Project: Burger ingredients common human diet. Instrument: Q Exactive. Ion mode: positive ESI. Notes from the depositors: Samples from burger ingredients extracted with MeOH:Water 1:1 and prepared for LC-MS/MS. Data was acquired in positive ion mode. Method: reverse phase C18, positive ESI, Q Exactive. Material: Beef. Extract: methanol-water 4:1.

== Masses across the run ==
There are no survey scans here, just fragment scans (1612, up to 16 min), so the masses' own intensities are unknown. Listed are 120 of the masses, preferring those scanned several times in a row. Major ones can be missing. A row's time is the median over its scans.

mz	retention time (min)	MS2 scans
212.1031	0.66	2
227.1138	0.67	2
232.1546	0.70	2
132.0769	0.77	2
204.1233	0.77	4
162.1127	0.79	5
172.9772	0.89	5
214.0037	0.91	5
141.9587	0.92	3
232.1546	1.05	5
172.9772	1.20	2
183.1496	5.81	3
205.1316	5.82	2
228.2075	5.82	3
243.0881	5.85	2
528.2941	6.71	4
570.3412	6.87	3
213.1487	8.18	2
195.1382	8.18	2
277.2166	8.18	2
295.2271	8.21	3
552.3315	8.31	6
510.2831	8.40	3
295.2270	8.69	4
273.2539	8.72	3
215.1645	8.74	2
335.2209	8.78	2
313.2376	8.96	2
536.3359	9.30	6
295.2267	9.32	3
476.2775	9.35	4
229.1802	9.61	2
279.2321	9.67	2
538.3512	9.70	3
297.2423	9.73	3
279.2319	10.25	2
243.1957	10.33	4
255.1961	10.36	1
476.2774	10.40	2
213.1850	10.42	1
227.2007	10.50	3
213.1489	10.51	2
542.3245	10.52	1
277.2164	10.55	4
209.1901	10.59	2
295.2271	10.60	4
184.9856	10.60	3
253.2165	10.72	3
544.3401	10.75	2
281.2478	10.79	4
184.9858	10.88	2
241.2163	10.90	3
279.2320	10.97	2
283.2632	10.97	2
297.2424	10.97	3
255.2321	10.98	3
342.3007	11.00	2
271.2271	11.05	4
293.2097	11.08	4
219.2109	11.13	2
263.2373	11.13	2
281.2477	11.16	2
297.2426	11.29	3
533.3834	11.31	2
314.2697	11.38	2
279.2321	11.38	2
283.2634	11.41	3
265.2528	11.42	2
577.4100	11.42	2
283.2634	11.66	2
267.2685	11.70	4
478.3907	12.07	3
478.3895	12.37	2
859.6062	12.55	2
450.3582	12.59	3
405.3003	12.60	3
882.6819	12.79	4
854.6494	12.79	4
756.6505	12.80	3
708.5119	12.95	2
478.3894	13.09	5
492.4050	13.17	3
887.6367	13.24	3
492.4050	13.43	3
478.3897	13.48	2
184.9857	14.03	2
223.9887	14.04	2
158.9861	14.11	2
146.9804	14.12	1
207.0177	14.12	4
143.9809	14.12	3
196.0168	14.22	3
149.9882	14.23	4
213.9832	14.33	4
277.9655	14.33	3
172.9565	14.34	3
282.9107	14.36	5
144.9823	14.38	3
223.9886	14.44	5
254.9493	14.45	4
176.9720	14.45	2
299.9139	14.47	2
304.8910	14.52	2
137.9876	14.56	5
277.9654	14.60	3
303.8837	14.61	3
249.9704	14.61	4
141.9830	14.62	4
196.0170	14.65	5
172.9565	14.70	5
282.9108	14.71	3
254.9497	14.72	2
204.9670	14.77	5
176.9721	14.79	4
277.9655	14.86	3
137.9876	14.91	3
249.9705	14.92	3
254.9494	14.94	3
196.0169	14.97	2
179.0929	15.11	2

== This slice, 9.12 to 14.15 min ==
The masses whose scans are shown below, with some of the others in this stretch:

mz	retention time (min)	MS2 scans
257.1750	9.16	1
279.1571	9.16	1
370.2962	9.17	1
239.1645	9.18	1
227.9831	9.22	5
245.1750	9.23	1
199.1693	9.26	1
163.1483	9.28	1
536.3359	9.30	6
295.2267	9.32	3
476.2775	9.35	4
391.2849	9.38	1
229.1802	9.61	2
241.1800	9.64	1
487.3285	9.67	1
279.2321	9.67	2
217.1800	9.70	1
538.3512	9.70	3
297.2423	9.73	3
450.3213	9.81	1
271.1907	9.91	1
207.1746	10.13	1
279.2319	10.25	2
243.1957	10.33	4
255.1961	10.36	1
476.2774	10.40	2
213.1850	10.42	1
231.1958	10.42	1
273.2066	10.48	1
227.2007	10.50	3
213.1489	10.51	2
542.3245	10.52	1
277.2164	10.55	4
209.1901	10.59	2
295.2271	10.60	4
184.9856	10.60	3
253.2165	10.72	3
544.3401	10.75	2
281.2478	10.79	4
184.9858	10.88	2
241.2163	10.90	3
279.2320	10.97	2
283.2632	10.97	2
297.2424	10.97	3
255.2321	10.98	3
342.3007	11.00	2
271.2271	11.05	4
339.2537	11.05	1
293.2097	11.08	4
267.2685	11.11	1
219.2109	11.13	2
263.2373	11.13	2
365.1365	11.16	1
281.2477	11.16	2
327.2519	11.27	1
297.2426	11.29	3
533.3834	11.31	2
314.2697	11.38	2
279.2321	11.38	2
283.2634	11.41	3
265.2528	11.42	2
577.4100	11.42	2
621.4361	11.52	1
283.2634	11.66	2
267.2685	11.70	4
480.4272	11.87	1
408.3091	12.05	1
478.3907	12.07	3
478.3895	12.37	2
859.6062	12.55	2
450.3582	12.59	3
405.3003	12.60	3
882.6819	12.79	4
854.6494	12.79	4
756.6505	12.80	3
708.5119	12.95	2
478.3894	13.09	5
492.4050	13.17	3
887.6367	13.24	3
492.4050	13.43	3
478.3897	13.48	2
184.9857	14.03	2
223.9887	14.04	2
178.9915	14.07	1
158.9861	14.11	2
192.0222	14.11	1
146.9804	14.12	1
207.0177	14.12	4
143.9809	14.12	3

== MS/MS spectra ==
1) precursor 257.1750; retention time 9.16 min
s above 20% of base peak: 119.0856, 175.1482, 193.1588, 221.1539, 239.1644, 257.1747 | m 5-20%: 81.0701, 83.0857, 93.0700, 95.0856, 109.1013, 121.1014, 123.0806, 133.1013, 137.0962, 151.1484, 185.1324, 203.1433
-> Tentatively the lipid FA 14:2;O2 (C14H24O4, [M+H]+).

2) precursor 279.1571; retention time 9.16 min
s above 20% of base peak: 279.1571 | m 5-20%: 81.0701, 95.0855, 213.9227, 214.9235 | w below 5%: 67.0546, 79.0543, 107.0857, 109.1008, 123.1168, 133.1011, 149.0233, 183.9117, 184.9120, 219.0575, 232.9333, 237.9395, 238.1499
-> Appears at about the same time as scan 1, and the two masses fit one molecule, C14H24O4, as [M+H]+ there and [M+Na]+ here. The ion is then C14H24NaO4+.

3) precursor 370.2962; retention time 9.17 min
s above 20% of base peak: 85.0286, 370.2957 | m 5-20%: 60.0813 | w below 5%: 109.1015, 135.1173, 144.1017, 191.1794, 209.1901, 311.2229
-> Lipid: CAR 14:1 (C21H39NO4, [M+H]+). The chain is known only by its carbons and double bonds.

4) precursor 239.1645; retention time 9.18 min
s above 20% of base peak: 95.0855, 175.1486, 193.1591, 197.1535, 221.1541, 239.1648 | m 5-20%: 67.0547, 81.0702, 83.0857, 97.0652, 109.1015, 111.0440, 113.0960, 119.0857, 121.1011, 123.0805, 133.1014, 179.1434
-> Comes out with scan 1, and together they fit one molecule, C14H24O4, as [M+H]+ there and [M+H-H2O]+ here. So this ion is probably C14H23O3+.

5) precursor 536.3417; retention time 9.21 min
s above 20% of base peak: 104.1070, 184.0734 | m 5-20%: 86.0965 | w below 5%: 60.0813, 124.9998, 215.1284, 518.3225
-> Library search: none. Candidate ion formulas, none certain: C30H50NO5S+, score 0.13; C24H51NNaO10+, score 0.12. Fragments with one fitting formula: 104.1070 C5H14NO+, 86.0965 C5H12N+. Commonly read as 104.1070 (choline), though other structures fit.

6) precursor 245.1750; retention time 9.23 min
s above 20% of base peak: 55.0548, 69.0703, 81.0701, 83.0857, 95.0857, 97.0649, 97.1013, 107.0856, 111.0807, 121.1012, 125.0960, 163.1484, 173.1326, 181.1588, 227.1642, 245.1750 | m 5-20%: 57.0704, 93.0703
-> Brassylic acid, C13H24O4, [M+H]+, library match (level 2). SMILES O=C(O)CCCCCCCCCCCC(=O)O In shorthand, FA 13:1;O2. Chain isomers are possible. Belongs to Fatty Acyls.

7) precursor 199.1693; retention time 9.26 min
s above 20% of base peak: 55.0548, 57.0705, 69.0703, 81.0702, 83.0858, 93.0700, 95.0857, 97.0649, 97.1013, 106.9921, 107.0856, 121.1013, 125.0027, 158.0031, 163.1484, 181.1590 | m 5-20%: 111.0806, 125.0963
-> The ion is C12H23O2+.

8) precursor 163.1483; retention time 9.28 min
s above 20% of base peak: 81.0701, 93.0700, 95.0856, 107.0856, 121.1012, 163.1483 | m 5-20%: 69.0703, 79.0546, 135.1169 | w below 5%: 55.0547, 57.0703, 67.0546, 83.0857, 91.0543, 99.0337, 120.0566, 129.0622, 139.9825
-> The ion is C12H19+.

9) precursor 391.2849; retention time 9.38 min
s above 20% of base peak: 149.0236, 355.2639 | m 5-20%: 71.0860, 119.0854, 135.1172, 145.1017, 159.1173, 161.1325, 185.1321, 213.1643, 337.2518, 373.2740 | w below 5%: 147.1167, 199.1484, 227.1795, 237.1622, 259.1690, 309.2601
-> The ion is C24H39O4+. Class: Steroids and steroid derivatives.

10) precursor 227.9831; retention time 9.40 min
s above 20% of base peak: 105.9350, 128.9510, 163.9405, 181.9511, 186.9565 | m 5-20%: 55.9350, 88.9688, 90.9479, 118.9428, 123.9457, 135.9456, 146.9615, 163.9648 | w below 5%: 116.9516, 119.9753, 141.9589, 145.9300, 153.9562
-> Likely inorganic or metal-containing ion.

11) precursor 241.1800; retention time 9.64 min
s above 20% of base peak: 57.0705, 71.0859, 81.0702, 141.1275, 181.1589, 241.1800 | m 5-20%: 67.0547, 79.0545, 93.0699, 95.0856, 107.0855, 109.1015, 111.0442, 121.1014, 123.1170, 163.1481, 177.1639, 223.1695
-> The ion is C14H25O3+.
Possible structures for C14H26O4 [M+H-H2O]+ (probability):
CCCCCCCCC(=O)CCC(O)CC(=O)O (in silico) 9%
6-hydroxy-4-oxotetradecanoic acid, CCCCCCCCC(O)CC(=O)CCC(=O)O 4%
none of these 87%

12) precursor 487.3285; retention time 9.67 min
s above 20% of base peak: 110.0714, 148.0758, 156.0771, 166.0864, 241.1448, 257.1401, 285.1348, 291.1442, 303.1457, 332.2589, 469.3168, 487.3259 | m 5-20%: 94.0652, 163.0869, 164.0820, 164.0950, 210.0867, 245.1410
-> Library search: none. Candidate ion formulas, none certain: C27H43N4O4+, score 0.72. The first would be C27H42N4O4 as [M+H]+. Fragments with one fitting formula: 156.0771 C6H10N3O2+, 110.0714 C5H8N3+, 94.0652 C6H8N+. Commonly read as 110.0714 (histidine immonium), though other structures fit.

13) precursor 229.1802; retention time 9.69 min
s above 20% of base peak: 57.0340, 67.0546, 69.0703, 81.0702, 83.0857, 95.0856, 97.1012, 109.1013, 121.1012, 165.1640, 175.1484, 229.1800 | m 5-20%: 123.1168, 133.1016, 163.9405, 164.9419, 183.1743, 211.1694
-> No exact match. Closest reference: FA 18:2;O ([M+H]+ 297.2424), shifted by -68.0626 (-C5H8). Likely C13H24O3, observed as [M+H]+. Treat the relationship as a lead only.

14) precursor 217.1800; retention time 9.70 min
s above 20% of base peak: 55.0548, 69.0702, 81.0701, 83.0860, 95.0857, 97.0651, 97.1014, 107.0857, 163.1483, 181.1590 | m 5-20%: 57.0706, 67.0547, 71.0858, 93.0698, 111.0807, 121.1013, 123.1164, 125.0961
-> Ion C12H25O3+, likely [M+H]+ of C12H24O3; structure open.

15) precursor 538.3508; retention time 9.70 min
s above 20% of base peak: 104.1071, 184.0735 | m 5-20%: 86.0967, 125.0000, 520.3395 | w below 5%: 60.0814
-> Lipid LPC 18:1;O (C26H52NO8P, [M+H]+); chains and positions are not fixed.

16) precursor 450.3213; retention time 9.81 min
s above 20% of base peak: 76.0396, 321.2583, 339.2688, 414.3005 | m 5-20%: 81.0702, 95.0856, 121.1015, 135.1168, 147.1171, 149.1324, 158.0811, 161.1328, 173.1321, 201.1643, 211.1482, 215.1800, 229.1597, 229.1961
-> Level 2: Glycoursodeoxycholic acid | C26H43NO5 | [M+H]+ | CC(CCC(=O)NCC(=O)O)C1CCC2C3C(O)CC4CC(O)CCC4(C)C3CCC12C Ambiguous: glycodeoxycholic acid (CC(CCC(=O)NCC(=O)O)C1CCC2C3CCC4CC(O)CCC4(C)C3CC(O)C12C) fits too. Belongs to Steroids and steroid derivatives.

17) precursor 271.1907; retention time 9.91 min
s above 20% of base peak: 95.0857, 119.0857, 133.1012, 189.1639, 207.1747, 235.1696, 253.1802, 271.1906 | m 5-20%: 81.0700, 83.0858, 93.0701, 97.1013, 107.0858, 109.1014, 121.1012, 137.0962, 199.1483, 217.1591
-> Ion C15H27O4+, likely [M+H]+ of C15H26O4; structure open. Class: Fatty Acyls.

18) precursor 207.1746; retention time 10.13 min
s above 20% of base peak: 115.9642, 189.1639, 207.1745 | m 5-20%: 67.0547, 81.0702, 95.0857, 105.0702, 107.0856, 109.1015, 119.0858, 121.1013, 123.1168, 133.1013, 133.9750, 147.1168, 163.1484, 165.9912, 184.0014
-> Ion C14H23O+, likely [M+H]+ of C14H22O; structure open. Some main peaks are unassigned, so the spectrum may be mixed.

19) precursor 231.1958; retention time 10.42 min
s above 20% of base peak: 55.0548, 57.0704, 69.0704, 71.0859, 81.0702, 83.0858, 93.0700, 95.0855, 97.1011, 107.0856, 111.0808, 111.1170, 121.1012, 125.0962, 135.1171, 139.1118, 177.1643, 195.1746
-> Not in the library, but it fragments like 3-Hydroxydecanoic acid (CCCCCCCC(O)CC(=O)O) offset by +42.0470 = +C3H6. So [M+H]+ of C13H26O3. Likely change: C3H6 more (longer chain). Treat the relationship as a lead only.

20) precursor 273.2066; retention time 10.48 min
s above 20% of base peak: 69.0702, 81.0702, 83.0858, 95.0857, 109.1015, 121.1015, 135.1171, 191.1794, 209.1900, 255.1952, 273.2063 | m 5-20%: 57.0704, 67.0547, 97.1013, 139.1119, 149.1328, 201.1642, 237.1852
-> Tentatively Pentadecanedioic acid, O=C(O)CCCCCCCCCCCCCC(=O)O or a related isomer (C15H28O4, [M+H]+). Class: Fatty Acyls.
Possible structures for C15H28O4 [M+H]+ (probability):
Pentadecanedioic acid, O=C(O)CCCCCCCCCCCCCC(=O)O 44%
none of these 56%

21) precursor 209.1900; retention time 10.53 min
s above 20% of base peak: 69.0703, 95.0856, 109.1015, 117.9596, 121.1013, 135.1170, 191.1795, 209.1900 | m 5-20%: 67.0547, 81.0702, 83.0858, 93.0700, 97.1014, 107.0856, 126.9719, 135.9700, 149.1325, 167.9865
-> The ion is C14H25O+.

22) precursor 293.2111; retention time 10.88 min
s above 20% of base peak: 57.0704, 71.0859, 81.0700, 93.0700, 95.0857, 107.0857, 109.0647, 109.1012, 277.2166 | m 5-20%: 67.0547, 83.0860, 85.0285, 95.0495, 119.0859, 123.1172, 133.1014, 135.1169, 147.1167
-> The ion is C18H29O3+.

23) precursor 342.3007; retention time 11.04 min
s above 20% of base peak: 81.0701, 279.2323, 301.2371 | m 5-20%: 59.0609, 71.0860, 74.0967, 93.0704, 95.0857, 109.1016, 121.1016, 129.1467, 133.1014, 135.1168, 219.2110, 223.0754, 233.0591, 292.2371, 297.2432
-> Best ion formula, uncertain: C20H40NO3+.

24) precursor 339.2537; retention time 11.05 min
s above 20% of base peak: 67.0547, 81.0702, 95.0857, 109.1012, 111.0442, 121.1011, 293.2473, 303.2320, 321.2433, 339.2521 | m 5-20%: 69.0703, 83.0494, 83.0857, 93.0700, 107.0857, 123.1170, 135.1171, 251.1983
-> Best ion formula, uncertain: C20H35O4+. A better scan would help confirm this.

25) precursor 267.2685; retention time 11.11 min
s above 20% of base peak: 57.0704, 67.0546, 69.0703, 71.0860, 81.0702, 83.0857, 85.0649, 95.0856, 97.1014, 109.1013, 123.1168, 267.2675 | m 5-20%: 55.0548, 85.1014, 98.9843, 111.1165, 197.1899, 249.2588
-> Tentatively the lipid FOH 18:2 (C18H34O, [M+H]+).

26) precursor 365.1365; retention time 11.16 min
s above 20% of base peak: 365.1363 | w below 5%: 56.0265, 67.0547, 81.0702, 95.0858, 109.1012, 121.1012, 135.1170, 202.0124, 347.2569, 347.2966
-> Best ion formula, uncertain: C20H22NaO5+.

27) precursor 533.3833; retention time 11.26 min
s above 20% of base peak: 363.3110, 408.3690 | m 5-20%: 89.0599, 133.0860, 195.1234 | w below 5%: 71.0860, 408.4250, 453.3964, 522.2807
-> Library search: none. No formula scored well. Fragments with one fitting formula: 133.0860 C6H13O3+, 89.0599 C4H9O2+.

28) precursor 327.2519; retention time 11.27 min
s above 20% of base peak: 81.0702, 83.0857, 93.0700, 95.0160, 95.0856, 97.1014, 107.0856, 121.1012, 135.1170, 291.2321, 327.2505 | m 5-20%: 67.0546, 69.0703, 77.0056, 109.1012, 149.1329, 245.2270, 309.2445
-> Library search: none. No formula scored well. Neutral losses: 2 H2O to 291.2321. Fragments with one fitting formula: 135.1170 C10H15+, 121.1012 C9H13+, 95.0856 C7H11+, 93.0700 C7H9+, 81.0702 C6H9+.

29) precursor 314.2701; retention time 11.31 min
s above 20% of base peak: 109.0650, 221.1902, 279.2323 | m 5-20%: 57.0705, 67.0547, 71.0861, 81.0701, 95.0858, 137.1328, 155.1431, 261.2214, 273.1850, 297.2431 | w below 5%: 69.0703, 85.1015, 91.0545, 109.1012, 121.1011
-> Ion C18H36NO3+, likely [M+NH4]+ of C18H32O3; structure open.

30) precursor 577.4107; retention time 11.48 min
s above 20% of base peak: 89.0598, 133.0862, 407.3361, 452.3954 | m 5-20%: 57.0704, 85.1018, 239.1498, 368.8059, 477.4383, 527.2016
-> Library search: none. No formula scored well. Fragments with one fitting formula: 133.0862 C6H13O3+, 89.0598 C4H9O2+, 85.1018 C6H13+, 57.0704 C4H9+. Commonly read as 133.0862 (polyethylene glycol unit), 89.0598 (polyethylene glycol unit), though other structures fit.

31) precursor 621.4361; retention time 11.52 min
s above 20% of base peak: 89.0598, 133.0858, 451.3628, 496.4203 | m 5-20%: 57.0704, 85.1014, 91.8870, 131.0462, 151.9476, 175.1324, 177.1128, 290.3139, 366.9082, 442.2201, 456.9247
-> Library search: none. No formula scored well. Fragments with one fitting formula: 133.0858 C6H13O3+, 89.0598 C4H9O2+, 85.1014 C6H13+, 57.0704 C4H9+. Commonly read as 133.0858 (polyethylene glycol unit), 89.0598 (polyethylene glycol unit), though other structures fit.

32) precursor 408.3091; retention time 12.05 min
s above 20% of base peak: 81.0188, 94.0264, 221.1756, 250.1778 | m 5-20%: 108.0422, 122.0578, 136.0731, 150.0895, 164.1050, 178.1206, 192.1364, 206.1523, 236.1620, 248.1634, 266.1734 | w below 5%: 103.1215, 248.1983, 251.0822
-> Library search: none. Candidate ion formulas, none certain: C22H43NNaO4+, score 0.09.

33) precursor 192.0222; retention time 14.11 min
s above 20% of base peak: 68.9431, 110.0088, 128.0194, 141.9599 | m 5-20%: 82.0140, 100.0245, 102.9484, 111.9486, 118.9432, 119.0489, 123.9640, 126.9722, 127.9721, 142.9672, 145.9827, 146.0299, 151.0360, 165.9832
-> Likely inorganic or metal-containing ion.

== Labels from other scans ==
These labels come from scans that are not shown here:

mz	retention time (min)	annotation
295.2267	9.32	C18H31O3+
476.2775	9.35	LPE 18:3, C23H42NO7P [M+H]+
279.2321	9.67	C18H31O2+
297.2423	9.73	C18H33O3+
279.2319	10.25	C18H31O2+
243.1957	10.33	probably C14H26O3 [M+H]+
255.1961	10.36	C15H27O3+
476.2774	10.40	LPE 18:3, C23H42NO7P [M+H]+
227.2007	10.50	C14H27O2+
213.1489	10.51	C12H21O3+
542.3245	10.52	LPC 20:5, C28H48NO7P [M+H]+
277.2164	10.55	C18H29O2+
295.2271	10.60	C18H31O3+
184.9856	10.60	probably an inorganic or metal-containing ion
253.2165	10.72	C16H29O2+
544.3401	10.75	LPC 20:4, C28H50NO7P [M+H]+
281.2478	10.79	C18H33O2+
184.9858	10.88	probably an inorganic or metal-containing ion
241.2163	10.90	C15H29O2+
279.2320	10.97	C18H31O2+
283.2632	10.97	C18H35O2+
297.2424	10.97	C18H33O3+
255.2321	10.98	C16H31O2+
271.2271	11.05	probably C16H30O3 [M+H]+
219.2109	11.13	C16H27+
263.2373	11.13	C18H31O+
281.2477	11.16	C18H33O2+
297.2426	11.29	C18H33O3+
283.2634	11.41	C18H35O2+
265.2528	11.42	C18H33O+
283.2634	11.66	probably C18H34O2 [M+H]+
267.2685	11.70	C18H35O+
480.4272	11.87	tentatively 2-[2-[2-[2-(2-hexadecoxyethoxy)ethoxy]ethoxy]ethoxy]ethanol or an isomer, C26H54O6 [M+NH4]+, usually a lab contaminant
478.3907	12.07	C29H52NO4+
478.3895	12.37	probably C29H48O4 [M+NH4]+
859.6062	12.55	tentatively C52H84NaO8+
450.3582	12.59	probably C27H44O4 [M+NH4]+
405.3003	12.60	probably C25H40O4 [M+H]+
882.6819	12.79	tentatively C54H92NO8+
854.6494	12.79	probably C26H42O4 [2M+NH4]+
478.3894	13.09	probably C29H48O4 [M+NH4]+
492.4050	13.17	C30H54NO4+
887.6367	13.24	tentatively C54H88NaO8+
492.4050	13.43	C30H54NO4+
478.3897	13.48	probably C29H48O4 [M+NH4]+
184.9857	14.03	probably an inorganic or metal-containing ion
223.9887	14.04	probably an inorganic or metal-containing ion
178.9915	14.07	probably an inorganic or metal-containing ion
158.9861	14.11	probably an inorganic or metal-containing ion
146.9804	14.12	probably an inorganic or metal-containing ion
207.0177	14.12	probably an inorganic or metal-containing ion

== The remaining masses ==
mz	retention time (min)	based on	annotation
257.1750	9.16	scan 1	tentatively FA 14:2;O2, C14H24O4 [M+H]+
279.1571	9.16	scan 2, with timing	probably [M+Na]+ of the molecule that gives 257.1750 (tentatively FA 14:2;O2)
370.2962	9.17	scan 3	CAR 14:1, C21H39NO4 [M+H]+
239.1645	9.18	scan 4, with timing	probably [M+H-H2O]+ of the molecule that gives 257.1750 (tentatively FA 14:2;O2)
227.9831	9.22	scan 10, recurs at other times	probably an inorganic or metal-containing ion (perhaps background, or a peak's tail)
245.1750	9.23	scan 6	putatively Brassylic acid or an isomer, C13H24O4 [M+H]+, usually a lab contaminant
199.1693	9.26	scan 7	C12H23O2+
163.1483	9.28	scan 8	C12H19+
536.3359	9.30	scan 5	unknown
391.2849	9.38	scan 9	C24H39O4+
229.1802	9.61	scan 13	probably C13H24O3 [M+H]+
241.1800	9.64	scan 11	C14H25O3+
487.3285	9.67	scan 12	unknown
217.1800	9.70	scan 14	probably C12H24O3 [M+H]+
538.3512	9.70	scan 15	LPC 18:1;O, C26H52NO8P [M+H]+
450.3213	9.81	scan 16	putatively Glycoursodeoxycholic acid or an isomer, C26H43NO5 [M+H]+
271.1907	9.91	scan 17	probably C15H26O4 [M+H]+
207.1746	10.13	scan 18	probably C14H22O [M+H]+ (the spectrum may be mixed)
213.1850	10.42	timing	probably [M+H-H2O]+ of the molecule that gives 231.1958 (C13H26O3)
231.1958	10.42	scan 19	probably C13H26O3 [M+H]+
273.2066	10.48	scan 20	tentatively Pentadecanedioic acid or an isomer, C15H28O4 [M+H]+
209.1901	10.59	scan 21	C14H25O+
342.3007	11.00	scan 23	tentatively C20H40NO3+
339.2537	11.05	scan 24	tentatively C20H35O4+
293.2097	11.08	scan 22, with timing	C18H29O3+, though it may just be [M+Na]+ of the molecule that gives 271.2271 (C16H30O3)
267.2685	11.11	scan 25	tentatively FOH 18:2, C18H34O [M+H]+
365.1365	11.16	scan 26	tentatively C20H22NaO5+
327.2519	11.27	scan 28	unknown
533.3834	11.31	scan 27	unknown
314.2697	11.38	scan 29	probably C18H32O3 [M+NH4]+
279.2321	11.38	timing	probably [M+H-H2O]+ of the molecule that gives 314.2697 (C18H32O3)
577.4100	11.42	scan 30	unknown
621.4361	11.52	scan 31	unknown
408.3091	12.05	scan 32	unknown
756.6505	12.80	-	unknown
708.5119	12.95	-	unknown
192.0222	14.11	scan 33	probably an inorganic or metal-containing ion
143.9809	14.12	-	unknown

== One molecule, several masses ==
- At 9.16 min, 3 masses probably come from one molecule, tentatively FA 14:2;O2 (C14H24O4): 257.1750 [M+H]+, 279.1571 [M+Na]+ and 239.1645 [M+H-H2O]+.
- At 10.42 min, 2 masses probably come from one molecule, C13H26O3: 231.1958 [M+H]+ and 213.1850 [M+H-H2O]+.
- At 11.38 min, 2 masses probably come from one molecule, C18H32O3: 314.2697 [M+NH4]+ and 279.2321 [M+H-H2O]+.